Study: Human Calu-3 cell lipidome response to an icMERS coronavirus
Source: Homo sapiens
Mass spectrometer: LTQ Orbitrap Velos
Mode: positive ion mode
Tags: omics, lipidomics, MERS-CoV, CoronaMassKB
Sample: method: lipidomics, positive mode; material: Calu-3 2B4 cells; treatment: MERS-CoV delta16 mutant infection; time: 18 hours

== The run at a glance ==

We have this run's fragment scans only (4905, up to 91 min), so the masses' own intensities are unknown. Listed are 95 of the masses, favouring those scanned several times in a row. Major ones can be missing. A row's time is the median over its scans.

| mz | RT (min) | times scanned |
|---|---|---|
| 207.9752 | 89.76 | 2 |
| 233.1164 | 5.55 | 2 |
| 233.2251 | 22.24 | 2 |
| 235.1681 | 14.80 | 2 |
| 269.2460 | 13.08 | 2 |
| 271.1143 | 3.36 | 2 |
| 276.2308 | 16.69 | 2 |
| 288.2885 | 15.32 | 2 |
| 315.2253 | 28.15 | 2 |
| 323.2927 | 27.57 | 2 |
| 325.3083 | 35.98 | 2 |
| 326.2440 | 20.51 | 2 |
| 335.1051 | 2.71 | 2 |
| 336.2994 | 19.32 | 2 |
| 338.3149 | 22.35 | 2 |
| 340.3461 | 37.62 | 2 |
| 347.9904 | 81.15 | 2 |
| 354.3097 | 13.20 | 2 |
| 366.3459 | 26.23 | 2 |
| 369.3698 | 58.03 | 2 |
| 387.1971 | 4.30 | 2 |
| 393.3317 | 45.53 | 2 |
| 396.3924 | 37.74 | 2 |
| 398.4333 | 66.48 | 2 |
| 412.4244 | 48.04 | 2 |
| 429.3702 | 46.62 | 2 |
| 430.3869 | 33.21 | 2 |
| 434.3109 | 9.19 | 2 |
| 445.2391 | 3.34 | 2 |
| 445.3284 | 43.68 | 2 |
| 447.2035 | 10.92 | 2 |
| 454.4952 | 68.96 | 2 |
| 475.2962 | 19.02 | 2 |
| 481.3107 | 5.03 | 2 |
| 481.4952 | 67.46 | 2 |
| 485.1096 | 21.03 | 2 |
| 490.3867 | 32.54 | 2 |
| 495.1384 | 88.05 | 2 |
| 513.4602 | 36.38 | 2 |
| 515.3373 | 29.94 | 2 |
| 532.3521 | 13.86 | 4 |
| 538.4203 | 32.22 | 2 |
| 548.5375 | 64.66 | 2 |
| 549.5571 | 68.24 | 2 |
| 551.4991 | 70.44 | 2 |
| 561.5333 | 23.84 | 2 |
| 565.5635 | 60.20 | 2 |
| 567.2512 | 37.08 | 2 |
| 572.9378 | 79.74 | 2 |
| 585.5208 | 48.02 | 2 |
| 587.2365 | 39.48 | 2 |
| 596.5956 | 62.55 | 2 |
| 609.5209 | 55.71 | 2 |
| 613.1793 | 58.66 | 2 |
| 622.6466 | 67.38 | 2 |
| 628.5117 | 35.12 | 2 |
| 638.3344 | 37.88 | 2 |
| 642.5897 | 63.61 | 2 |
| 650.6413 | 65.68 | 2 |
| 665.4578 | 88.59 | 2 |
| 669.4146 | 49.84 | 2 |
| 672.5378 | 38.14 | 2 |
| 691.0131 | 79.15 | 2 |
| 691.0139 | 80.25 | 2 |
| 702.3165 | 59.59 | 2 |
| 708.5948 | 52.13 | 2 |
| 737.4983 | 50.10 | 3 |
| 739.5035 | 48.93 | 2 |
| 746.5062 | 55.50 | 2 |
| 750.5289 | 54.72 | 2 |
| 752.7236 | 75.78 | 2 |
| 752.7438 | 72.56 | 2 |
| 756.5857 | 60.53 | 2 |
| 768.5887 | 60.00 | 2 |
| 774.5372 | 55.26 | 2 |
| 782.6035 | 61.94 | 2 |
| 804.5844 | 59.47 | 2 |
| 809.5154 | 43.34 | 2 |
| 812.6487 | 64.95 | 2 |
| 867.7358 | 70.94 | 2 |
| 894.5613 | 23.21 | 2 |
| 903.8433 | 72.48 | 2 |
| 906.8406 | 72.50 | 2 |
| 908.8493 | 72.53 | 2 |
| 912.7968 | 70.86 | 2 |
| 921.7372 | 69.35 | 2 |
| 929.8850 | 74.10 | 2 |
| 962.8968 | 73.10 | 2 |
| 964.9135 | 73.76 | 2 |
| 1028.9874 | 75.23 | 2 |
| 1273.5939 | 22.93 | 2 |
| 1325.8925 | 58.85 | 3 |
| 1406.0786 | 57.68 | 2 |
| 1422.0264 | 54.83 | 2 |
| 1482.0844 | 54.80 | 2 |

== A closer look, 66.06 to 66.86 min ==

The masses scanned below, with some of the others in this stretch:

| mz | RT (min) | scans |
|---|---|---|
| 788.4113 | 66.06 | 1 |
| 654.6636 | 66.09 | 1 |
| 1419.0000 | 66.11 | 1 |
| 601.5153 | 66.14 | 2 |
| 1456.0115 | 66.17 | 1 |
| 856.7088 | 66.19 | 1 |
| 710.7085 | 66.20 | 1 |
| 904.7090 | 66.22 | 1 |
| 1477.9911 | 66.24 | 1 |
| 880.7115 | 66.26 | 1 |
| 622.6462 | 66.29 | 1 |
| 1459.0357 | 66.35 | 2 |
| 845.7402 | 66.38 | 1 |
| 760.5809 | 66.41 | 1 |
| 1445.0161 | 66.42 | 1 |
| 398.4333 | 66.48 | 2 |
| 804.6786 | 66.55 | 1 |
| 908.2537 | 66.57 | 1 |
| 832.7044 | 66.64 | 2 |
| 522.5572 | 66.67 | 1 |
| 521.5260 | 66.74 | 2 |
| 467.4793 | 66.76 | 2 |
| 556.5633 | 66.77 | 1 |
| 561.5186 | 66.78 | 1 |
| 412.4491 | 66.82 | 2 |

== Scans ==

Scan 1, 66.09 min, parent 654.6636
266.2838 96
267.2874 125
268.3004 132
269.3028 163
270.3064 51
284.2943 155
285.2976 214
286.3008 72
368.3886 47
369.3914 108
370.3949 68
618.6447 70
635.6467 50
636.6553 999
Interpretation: Tentative composition C42H86NO3+. What was isolated is the M+2 isotope of that ion.

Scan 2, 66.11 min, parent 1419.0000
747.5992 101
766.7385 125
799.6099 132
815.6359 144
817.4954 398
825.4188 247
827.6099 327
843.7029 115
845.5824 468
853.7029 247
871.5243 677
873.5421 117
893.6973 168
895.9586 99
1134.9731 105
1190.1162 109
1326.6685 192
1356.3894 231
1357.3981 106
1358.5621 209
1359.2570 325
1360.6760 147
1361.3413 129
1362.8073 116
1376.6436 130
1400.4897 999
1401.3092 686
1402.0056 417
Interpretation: Tentative composition C77H146NO17P2+. Much of the strong signal is not assigned to this ion.

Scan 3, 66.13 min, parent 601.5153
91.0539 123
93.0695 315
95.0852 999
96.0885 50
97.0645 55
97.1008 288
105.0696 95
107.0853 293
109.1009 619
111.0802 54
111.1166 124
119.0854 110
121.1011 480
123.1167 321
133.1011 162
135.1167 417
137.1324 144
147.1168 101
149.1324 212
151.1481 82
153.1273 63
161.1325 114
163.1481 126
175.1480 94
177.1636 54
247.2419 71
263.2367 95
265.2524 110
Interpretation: Ion C39H69O4+, likely [M+H-H2O]+ of C39H70O5; structure open. (p = 0.83).
Peak assignments:
265.2524 C18H33O+
263.2367 C18H31O+
247.2419 C18H31+
177.1636 C13H21+
175.1480 C13H19+
163.1481 C12H19+
161.1325 C12H17+
153.1273 C10H17O+
151.1481 C11H19+
149.1324 C11H17+
147.1168 C11H15+
137.1324 C10H17+
135.1167 C10H15+
133.1011 C10H13+
123.1167 C9H15+
121.1011 C9H13+
119.0854 C9H11+
111.1166 C8H15+
111.0802 C7H11O+
109.1009 C8H13+
107.0853 C8H11+
105.0696 C8H9+
97.1008 C7H13+
97.0645 C6H9O+
95.0852 C7H11+
93.0695 C7H9+
91.0539 C7H7+

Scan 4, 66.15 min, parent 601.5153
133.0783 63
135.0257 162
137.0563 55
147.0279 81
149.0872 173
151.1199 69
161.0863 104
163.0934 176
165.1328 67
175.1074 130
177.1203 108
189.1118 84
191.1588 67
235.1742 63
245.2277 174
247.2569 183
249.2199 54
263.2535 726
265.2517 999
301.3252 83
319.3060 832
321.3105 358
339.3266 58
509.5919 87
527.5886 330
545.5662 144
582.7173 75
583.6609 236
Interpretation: Tentative composition C39H69O4+.

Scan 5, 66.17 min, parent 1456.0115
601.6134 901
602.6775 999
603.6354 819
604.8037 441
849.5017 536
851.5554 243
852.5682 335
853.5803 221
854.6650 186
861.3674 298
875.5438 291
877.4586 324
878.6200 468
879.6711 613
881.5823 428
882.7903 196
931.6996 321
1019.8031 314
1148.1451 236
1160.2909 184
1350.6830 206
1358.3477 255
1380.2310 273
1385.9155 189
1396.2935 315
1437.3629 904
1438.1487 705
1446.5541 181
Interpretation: Tentative composition C81H149O17P2+. Another ion of the same compound would help confirm this. Much of the strong signal is not assigned to this ion.

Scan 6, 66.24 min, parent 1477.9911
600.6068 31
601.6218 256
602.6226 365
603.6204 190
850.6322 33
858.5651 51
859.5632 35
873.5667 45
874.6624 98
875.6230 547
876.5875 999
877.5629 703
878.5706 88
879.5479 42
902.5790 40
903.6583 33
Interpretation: Tentative composition C81H146NaO17P2+. What was isolated is the M+2 isotope of that ion.

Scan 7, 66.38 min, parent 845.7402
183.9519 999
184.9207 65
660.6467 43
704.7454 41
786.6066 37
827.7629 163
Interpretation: Tentative composition C49H102N2O6P+. This scan alone may not settle the call. Much of the strong signal is not assigned to this ion.

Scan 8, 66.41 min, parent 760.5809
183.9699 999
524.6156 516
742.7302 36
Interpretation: Tentative composition C42H83NO8P+. This scan alone may not settle the call. Much of the strong signal is not assigned to this ion.

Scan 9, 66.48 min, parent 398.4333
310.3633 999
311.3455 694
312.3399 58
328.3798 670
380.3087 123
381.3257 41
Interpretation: The ion is C26H56NO+. This scan alone may not settle the call. Much of the strong signal is not assigned to this ion.

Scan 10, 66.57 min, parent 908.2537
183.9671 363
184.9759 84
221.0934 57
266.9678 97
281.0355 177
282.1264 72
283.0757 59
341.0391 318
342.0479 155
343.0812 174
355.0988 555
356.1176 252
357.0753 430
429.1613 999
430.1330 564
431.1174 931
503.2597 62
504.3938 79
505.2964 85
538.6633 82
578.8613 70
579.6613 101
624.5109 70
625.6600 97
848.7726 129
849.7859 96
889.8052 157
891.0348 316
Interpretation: Reads as siloxane background ion. This scan alone may not settle the call. (p = 0.93)

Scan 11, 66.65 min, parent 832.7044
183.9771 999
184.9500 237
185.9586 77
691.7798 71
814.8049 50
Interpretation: Tentative composition C48H97NO7P+. What was isolated is the M+2 isotope of that ion. (p = 0.53)

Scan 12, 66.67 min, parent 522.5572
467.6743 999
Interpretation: Reads as inorganic or metal-containing ion. (p = 0.65)

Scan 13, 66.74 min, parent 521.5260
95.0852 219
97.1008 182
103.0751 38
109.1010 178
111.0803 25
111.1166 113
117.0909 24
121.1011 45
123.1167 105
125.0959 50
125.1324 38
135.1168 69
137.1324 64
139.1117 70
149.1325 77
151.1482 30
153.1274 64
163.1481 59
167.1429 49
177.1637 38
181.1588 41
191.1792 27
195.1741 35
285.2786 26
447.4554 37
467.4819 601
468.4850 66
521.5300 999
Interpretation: Reads as inorganic or metal-containing ion. This scan alone may not settle the call. (p = 0.76)

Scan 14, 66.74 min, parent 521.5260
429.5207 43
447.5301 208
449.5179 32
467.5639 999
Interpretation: Reads as inorganic or metal-containing ion. This scan alone may not settle the call. (p = 0.78)

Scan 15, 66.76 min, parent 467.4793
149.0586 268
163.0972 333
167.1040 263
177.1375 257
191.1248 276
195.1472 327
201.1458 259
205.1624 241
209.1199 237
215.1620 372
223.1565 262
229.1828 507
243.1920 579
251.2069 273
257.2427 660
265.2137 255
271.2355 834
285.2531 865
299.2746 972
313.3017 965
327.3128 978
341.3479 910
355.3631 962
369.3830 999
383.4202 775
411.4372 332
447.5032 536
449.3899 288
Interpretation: Tentative composition C31H63O2+. This scan alone may not settle the call. Much of the strong signal is not assigned to this ion.

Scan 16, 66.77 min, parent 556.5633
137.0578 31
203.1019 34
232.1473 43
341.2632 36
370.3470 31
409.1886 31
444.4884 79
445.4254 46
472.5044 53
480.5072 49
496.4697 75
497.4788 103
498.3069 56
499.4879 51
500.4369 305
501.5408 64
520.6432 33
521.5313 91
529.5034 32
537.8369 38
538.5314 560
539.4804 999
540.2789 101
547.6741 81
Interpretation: Tentative composition C35H74NO3+. This scan alone may not settle the call.

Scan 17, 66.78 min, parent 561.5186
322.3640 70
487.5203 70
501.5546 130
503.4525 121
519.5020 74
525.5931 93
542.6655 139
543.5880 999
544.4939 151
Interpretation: Reads as inorganic or metal-containing ion. (p = 0.65)

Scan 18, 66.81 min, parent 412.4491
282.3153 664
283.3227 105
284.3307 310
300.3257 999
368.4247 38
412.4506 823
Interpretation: Ion C27H58NO+, likely [M]+ of C27H58NO; structure open. (p = 0.92). Likely class: Organonitrogen compounds.
Peak assignments:
412.4506 C27H58NO+ (precursor)
300.3257 C19H42NO+
284.3307 C19H42N+
282.3153 C19H40N+

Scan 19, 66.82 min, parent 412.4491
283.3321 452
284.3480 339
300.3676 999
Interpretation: Tentative composition C27H58NO+. This scan alone may not settle the call. Much of the strong signal is not assigned to this ion.

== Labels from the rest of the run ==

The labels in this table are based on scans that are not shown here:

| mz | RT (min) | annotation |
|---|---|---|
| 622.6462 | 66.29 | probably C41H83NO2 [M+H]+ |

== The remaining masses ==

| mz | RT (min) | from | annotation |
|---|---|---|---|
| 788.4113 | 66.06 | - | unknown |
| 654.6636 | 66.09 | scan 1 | perhaps an isotope peak of C42H86NO3+ |
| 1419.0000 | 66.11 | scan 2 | tentatively C77H146NO17P2+ (the spectrum may be mixed) |
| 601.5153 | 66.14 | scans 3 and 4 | probably C39H70O5 [M+H-H2O]+ |
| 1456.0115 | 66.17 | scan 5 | tentatively C81H149O17P2+ (the spectrum may be mixed) |
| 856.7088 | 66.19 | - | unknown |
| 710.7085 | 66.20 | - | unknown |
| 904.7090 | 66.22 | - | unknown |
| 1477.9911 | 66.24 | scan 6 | perhaps an isotope peak of C81H146NaO17P2+ |
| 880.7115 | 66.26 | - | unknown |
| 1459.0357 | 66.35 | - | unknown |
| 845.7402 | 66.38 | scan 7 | tentatively C49H102N2O6P+ (the spectrum may be mixed) |
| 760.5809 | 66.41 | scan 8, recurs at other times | tentatively C42H83NO8P+ (the spectrum may be mixed) (perhaps background, or a peak's tail) |
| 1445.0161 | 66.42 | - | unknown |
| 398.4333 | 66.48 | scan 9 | probably C26H56NO+ (the spectrum may be mixed) |
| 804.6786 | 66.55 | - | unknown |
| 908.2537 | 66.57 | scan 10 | probably a siloxane background ion |
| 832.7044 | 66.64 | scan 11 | perhaps an isotope peak of C48H97NO7P+ |
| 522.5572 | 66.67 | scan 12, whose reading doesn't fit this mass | unknown |
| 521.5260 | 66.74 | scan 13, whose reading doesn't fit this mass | unknown |
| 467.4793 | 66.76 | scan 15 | tentatively C31H63O2+ (the spectrum may be mixed) |
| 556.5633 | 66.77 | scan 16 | tentatively C35H74NO3+ |
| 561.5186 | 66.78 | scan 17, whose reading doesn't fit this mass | unknown |
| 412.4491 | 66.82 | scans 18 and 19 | probably C27H58NO [M]+ |